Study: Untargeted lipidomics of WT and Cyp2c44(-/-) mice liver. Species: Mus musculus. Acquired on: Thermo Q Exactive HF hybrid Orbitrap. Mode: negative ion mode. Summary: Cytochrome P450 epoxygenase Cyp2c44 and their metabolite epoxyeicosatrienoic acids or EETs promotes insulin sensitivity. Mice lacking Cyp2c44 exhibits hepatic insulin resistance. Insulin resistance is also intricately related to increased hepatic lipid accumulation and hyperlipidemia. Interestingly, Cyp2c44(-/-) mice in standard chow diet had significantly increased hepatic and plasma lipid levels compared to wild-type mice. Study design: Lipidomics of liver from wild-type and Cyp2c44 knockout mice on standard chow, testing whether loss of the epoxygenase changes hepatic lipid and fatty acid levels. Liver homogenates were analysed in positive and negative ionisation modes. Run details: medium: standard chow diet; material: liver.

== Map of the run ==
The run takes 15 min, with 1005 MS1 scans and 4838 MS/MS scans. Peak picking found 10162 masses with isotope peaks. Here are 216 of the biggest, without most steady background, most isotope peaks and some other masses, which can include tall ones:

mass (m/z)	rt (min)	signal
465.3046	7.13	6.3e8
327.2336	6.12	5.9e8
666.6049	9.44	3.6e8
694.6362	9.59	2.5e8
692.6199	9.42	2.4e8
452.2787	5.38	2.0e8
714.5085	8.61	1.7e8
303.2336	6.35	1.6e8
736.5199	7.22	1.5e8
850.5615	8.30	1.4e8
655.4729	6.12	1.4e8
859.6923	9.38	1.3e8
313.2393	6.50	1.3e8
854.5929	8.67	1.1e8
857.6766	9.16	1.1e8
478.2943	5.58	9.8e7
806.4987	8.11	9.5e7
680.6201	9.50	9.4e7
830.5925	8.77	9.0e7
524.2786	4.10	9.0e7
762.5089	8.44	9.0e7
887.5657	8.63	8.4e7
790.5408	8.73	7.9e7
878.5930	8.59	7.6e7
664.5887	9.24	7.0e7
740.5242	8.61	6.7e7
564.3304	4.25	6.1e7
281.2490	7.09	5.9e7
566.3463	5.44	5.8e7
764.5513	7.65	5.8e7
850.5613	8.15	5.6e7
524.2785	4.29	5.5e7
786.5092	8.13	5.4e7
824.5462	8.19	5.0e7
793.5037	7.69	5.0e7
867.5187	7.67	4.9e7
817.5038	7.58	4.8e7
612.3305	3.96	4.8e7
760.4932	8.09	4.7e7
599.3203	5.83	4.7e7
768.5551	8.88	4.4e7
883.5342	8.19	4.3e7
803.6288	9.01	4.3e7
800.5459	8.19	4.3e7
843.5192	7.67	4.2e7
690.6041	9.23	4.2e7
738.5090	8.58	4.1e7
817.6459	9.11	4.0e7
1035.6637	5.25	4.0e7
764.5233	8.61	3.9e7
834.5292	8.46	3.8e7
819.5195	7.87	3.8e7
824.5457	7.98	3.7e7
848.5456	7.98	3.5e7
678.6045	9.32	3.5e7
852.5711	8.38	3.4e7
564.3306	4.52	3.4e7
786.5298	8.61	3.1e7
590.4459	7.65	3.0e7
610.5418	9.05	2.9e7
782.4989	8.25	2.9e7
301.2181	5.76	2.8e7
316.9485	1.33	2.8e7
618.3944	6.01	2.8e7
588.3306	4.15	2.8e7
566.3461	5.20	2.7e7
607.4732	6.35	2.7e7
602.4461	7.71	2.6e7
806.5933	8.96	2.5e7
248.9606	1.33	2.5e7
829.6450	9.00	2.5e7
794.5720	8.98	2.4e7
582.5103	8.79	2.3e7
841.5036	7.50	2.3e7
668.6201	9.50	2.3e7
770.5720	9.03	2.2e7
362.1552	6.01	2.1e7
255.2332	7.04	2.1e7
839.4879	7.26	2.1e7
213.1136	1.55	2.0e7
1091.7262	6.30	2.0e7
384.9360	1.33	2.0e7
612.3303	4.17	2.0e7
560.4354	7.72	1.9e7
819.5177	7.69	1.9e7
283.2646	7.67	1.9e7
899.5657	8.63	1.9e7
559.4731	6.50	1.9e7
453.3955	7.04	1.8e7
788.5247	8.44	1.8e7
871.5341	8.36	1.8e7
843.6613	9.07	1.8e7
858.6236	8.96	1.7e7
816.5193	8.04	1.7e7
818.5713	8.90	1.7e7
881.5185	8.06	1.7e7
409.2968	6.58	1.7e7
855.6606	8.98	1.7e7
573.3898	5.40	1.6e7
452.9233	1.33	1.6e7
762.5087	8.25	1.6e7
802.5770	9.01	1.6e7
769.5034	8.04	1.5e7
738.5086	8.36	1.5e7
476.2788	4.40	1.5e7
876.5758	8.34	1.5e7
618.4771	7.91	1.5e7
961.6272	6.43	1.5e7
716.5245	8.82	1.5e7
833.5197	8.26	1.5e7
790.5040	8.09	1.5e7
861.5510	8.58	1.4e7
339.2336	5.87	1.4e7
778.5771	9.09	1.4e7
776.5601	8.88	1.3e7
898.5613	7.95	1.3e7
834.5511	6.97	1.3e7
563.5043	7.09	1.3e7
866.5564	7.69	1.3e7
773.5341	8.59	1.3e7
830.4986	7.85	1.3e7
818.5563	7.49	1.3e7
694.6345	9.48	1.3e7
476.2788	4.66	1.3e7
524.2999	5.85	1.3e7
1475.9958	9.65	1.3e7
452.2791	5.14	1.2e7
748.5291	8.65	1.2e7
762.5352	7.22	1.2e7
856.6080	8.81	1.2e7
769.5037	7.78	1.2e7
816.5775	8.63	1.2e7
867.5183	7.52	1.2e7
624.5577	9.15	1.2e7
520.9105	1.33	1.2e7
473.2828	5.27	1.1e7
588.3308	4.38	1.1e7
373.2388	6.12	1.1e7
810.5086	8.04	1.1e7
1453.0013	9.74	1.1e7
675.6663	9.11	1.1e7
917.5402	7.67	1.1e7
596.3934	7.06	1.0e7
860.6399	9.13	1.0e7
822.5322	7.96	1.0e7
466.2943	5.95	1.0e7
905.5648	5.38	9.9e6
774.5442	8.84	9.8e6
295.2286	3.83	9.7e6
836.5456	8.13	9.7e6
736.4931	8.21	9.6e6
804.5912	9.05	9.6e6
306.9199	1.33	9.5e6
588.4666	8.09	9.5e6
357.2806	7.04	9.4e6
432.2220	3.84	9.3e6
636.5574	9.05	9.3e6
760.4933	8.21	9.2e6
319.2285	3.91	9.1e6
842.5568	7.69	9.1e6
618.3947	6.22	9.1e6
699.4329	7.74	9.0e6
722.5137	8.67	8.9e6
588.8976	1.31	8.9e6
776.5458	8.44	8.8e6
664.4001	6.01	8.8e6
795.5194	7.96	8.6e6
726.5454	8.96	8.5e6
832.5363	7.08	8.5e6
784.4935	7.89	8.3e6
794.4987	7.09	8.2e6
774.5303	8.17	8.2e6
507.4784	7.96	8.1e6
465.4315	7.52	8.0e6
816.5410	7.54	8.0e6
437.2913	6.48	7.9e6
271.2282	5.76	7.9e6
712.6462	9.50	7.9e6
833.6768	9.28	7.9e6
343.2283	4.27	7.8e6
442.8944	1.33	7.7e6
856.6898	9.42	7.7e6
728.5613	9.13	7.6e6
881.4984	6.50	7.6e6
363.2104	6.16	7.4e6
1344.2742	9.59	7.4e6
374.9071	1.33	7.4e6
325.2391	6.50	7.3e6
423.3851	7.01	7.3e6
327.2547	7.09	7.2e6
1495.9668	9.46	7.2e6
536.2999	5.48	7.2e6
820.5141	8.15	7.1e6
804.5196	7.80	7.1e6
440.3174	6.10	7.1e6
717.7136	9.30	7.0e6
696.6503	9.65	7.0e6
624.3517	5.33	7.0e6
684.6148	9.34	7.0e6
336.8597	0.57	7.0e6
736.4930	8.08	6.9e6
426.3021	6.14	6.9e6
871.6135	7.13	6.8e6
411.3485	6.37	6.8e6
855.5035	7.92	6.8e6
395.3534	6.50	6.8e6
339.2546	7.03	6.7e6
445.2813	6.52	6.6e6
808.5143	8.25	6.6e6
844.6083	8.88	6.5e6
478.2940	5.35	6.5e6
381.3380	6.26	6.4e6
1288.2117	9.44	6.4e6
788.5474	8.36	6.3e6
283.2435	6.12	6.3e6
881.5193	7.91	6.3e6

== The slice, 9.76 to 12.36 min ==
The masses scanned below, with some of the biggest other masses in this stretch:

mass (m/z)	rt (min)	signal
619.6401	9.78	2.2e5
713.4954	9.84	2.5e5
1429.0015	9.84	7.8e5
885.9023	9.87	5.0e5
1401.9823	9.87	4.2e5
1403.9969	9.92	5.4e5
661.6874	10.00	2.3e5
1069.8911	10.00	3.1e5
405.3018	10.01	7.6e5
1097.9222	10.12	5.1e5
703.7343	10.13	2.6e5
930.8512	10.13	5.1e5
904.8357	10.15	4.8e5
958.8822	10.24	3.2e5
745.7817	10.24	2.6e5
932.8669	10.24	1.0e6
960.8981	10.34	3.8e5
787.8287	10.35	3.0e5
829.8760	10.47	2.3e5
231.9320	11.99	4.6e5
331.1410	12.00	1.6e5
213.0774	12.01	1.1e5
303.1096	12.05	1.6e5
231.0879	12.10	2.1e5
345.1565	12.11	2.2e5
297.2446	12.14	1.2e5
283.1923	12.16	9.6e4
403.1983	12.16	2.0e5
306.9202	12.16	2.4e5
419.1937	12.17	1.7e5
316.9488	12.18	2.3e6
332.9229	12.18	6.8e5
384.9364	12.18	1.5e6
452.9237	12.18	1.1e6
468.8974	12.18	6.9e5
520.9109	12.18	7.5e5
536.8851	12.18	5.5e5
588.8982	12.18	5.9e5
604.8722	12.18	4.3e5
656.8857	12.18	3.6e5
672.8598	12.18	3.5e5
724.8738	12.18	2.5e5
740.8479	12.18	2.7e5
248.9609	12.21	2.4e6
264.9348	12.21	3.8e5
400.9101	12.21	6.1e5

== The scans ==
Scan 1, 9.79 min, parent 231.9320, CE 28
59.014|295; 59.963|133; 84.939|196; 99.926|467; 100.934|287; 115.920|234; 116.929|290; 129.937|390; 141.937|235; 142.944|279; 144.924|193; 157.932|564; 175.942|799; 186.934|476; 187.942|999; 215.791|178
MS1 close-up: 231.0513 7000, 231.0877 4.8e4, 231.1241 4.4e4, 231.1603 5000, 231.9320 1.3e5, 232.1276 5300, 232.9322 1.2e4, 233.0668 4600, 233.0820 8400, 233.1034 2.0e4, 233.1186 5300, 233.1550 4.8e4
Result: Reads as inorganic or metal-containing ion. Confidence 0.80.

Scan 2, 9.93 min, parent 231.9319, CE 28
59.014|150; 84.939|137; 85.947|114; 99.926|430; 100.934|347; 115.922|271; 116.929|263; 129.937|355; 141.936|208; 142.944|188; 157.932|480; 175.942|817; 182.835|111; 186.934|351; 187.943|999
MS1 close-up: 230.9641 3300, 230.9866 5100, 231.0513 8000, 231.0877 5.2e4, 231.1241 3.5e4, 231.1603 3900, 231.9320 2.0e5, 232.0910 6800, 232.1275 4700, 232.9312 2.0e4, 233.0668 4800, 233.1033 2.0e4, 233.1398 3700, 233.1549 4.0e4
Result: Reads as inorganic or metal-containing ion. Confidence 0.80.

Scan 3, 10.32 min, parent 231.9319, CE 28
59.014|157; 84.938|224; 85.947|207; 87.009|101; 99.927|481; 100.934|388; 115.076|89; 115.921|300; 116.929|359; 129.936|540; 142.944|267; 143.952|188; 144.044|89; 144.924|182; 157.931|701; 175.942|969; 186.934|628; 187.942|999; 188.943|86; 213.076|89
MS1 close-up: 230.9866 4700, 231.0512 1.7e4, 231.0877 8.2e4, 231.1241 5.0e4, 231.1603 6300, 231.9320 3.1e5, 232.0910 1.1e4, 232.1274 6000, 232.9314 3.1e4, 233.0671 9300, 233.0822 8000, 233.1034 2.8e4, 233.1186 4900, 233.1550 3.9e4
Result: Reads as inorganic or metal-containing ion. Confidence 0.80.

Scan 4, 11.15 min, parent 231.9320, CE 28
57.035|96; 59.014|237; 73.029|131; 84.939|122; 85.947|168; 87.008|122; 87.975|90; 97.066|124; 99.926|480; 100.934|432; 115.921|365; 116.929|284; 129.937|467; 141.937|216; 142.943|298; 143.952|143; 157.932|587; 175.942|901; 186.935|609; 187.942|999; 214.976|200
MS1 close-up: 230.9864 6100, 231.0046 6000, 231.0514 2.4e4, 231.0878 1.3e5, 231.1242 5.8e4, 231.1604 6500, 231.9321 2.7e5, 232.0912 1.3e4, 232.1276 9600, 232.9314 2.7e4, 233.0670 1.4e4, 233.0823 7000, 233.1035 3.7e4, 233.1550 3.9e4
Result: Reads as inorganic or metal-containing ion. Confidence 0.80.

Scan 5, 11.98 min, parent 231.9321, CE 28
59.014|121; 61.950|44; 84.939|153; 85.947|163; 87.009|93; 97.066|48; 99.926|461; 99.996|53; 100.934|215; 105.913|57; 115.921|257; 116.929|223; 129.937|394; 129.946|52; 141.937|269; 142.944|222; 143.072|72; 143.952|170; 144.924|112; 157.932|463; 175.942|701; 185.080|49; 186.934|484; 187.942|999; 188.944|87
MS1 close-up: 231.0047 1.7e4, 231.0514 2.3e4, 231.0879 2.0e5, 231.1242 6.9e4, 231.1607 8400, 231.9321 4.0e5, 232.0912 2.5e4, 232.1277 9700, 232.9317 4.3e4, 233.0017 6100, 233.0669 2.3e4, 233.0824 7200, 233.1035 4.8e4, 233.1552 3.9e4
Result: Reads as inorganic or metal-containing ion. Confidence 0.80.

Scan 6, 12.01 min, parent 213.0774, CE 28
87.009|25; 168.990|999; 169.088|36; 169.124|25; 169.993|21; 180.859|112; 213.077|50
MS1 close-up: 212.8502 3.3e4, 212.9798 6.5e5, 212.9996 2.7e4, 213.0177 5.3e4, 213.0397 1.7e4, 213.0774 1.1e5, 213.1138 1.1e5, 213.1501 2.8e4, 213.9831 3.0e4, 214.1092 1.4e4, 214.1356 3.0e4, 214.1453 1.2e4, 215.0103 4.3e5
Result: The ion is C10H13O5-. May be an in-source fragment. Some main peaks are unassigned, so the spectrum may be mixed. The spectrum may be mixed.

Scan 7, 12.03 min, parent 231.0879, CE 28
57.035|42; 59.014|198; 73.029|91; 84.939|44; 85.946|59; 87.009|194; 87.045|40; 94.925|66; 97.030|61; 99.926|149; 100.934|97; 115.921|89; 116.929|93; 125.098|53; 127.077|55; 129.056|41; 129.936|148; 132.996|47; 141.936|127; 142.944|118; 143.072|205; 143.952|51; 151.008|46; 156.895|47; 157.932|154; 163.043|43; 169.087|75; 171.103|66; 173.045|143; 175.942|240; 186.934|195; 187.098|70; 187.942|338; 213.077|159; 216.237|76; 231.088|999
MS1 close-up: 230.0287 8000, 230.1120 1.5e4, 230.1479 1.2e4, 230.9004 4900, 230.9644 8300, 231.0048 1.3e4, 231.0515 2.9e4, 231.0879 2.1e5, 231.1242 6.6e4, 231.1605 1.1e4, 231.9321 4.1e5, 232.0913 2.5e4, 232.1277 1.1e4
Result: The ion is C10H15O6-. A better scan would help confirm this.

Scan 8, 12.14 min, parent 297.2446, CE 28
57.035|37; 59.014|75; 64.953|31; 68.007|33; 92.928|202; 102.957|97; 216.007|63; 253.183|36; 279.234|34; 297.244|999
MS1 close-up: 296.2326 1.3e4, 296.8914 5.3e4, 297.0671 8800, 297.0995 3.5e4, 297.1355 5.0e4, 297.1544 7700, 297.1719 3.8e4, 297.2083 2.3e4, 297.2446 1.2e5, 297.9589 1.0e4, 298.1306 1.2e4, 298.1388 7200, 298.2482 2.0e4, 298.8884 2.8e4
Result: Tentative composition C18H33O3-. A better scan would help confirm this. The spectrum may be mixed.

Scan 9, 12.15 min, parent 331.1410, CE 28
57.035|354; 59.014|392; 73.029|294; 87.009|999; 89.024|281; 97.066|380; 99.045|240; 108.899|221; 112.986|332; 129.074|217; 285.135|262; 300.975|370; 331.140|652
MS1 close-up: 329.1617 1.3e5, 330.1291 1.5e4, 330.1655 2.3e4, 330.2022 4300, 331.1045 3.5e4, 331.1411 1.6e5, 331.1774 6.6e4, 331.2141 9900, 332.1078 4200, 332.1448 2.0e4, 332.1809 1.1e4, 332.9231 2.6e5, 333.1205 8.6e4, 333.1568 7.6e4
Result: The ion is C15H23O8-. A better scan would help confirm this. Confidence 0.95.
Fragment ions: m/z 57.035 C3H5O- | m/z 59.014 C2H3O2- | m/z 73.029 C3H5O2- | m/z 87.009 C3H3O3- | m/z 89.024 C3H5O3- | m/z 97.066 C6H9O- | m/z 99.045 C5H7O2- | m/z 285.135 C14H21O6- (loss of CH2O2) | m/z 331.140 C15H23O8- precursor

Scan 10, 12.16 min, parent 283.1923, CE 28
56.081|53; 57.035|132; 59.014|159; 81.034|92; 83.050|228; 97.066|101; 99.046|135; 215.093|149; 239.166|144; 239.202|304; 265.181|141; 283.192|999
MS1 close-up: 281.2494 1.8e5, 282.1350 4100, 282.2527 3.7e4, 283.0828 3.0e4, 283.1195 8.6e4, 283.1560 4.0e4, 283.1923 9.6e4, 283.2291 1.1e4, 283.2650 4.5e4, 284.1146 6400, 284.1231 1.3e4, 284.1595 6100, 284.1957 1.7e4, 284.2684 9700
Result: Ion C16H27O4-, likely [M-H]- of C16H28O4; structure open. Confidence 0.87. The spectrum may be mixed.
Fragment ions: m/z 57.035 C3H5O- | m/z 59.014 C2H3O2- | m/z 81.034 C5H5O- | m/z 83.050 C5H7O- | m/z 97.066 C6H9O- (loss of C10H18O3) | m/z 99.046 C5H7O2- (loss of C11H20O2) | m/z 239.166 C14H23O3- (loss of C2H4O) | m/z 239.202 C15H27O2- (loss of CO2) | m/z 265.181 C16H25O3- (loss of H2O) | m/z 283.192 C16H27O4- precursor

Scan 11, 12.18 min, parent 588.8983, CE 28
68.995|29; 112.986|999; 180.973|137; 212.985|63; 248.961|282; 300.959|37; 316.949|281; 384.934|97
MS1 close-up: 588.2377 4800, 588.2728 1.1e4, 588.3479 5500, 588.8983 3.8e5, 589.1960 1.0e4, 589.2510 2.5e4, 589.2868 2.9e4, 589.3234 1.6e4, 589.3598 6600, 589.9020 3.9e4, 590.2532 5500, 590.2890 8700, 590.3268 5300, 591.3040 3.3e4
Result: Reads as inorganic or metal-containing ion. Confidence 0.80.

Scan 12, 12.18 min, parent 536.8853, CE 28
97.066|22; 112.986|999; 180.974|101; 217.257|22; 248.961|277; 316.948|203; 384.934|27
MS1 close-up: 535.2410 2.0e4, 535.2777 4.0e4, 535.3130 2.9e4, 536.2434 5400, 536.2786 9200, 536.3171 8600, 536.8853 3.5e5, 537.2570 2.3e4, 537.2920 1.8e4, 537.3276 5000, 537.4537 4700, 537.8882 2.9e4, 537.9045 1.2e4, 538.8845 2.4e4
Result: Reads as inorganic or metal-containing ion. Confidence 0.80.

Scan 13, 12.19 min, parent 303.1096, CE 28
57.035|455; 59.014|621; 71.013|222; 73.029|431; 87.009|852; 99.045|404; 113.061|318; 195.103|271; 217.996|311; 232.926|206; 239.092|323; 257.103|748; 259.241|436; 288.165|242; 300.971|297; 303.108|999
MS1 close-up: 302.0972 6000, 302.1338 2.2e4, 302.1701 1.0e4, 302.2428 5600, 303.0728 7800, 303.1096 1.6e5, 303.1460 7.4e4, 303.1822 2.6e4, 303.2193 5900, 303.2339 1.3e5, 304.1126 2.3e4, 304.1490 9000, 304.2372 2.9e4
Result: Tentative composition C13H19O8-. Another ion of the same compound would help confirm this. Confidence 0.78. The spectrum may be mixed.
Fragment ions: m/z 57.035 C3H5O- | m/z 59.014 C2H3O2- | m/z 71.013 C3H3O2- | m/z 73.029 C3H5O2- | m/z 87.009 C3H3O3- | m/z 99.045 C5H7O2- | m/z 113.061 C6H9O2- (loss of C7H10O6) | m/z 195.103 C11H15O3- (loss of C2H4O5) | m/z 239.092 C12H15O5- (loss of CH2O2 + H2O) | m/z 257.103 C12H17O6- (loss of CH2O2) | m/z 303.108 C13H19O8- precursor

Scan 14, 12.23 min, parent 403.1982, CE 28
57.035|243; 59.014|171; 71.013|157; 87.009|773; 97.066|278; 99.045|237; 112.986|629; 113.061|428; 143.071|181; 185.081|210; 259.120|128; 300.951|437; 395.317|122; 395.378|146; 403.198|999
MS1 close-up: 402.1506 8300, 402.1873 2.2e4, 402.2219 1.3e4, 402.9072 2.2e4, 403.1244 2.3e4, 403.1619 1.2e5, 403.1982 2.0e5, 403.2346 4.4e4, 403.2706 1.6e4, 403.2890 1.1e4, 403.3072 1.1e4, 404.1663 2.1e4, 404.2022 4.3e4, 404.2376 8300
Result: Tentative composition C19H31O9-. This spectrum alone may not be enough to confirm it. Confidence 0.77. The spectrum may be mixed.
Fragment ions: m/z 57.035 C3H5O- | m/z 59.014 C2H3O2- | m/z 71.013 C3H3O2- | m/z 87.009 C3H3O3- | m/z 97.066 C6H9O- | m/z 99.045 C5H7O2- | m/z 113.061 C6H9O2- | m/z 143.071 C7H11O3- | m/z 259.120 C12H19O6- (loss of C7H12O3) | m/z 403.198 C19H31O9- precursor

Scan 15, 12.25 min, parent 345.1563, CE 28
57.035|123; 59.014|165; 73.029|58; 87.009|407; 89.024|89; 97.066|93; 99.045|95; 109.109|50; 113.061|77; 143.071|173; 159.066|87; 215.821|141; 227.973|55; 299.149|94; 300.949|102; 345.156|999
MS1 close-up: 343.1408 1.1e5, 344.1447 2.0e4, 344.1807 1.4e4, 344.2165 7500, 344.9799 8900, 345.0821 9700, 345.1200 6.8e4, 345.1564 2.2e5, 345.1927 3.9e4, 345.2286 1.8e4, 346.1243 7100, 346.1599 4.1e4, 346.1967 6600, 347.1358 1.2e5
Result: The ion is C16H25O8-. Confidence 0.94.
Fragment ions: m/z 57.035 C3H5O- | m/z 59.014 C2H3O2- | m/z 73.029 C3H5O2- | m/z 87.009 C3H3O3- | m/z 89.024 C3H5O3- | m/z 97.066 C6H9O- | m/z 99.045 C5H7O2- | m/z 113.061 C6H9O2- | m/z 143.071 C7H11O3- | m/z 159.066 C7H11O4- (loss of C9H14O4) | m/z 345.156 C16H25O8- precursor

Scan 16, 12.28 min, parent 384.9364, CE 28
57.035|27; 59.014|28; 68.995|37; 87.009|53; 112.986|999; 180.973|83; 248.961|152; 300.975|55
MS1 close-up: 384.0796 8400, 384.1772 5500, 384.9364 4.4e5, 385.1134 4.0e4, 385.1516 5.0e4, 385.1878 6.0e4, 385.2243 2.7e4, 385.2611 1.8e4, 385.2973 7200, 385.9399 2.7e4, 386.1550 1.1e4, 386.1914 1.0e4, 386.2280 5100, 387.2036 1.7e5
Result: Likely salt cluster ion: C6O6F9Na2-. Confidence 0.96.

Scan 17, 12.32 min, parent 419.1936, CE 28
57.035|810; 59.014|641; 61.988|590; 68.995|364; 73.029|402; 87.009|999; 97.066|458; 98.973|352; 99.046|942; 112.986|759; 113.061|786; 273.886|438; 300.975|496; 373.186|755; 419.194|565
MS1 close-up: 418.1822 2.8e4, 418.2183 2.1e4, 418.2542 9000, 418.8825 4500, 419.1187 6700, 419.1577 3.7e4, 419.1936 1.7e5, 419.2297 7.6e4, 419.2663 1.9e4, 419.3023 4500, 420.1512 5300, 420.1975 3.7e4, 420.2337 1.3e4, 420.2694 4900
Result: Tentative composition C19H31O10-. Confidence 0.77.
Fragment ions: m/z 57.035 C3H5O- | m/z 59.014 C2H3O2- | m/z 73.029 C3H5O2- | m/z 87.009 C3H3O3- | m/z 97.066 C6H9O- | m/z 99.046 C5H7O2- | m/z 113.061 C6H9O2- | m/z 419.194 C19H31O10- precursor

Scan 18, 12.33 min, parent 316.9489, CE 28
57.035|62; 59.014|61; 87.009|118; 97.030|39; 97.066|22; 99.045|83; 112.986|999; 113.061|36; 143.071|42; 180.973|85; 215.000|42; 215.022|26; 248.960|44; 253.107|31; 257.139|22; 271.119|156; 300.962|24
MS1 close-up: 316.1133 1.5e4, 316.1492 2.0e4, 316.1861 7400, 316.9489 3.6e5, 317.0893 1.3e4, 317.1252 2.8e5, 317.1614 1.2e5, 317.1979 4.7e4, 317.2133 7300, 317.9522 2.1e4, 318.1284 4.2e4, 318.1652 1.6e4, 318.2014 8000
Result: Likely salt cluster ion: C5HO6F6Na2-. Confidence 0.95. The spectrum may be mixed.

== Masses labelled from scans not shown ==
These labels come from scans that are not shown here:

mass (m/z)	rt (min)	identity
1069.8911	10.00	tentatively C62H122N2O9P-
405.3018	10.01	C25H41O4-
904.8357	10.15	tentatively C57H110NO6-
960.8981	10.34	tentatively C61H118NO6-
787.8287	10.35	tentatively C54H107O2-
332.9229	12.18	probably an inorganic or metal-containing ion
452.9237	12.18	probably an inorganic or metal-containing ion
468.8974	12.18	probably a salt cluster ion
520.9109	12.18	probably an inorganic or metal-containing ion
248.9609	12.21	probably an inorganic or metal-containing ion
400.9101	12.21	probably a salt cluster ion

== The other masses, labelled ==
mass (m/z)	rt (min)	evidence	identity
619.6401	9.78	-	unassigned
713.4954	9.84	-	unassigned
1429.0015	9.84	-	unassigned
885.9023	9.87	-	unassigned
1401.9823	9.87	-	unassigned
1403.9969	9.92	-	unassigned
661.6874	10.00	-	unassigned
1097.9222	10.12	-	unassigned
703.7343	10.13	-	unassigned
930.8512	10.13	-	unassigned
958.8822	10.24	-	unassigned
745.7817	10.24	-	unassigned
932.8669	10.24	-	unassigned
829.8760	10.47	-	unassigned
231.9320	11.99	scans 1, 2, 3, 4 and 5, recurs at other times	probably an inorganic or metal-containing ion (perhaps background, or a peak's tail)
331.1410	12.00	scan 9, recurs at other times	probably C15H23O8- (perhaps background, or a peak's tail)
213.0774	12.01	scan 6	probably C10H13O5- (the spectrum may be mixed)
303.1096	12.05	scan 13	tentatively C13H19O8- (the spectrum may be mixed)
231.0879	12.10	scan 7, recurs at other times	probably C10H15O6- (perhaps background, or a peak's tail)
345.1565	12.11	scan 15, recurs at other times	C16H25O8- (perhaps background, or a peak's tail)
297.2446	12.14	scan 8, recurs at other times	tentatively C18H33O3- (the spectrum may be mixed) (perhaps background, or a peak's tail)
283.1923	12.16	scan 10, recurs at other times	probably C16H28O4 [M-H]- (the spectrum may be mixed) (perhaps background, or a peak's tail)
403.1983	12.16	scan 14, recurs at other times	tentatively C19H31O9- (the spectrum may be mixed) (perhaps background, or a peak's tail)
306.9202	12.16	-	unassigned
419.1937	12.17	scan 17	tentatively C19H31O10-
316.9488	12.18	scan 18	probably a salt cluster ion
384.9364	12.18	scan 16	probably a salt cluster ion
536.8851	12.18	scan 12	probably an inorganic or metal-containing ion
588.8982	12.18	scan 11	probably an inorganic or metal-containing ion
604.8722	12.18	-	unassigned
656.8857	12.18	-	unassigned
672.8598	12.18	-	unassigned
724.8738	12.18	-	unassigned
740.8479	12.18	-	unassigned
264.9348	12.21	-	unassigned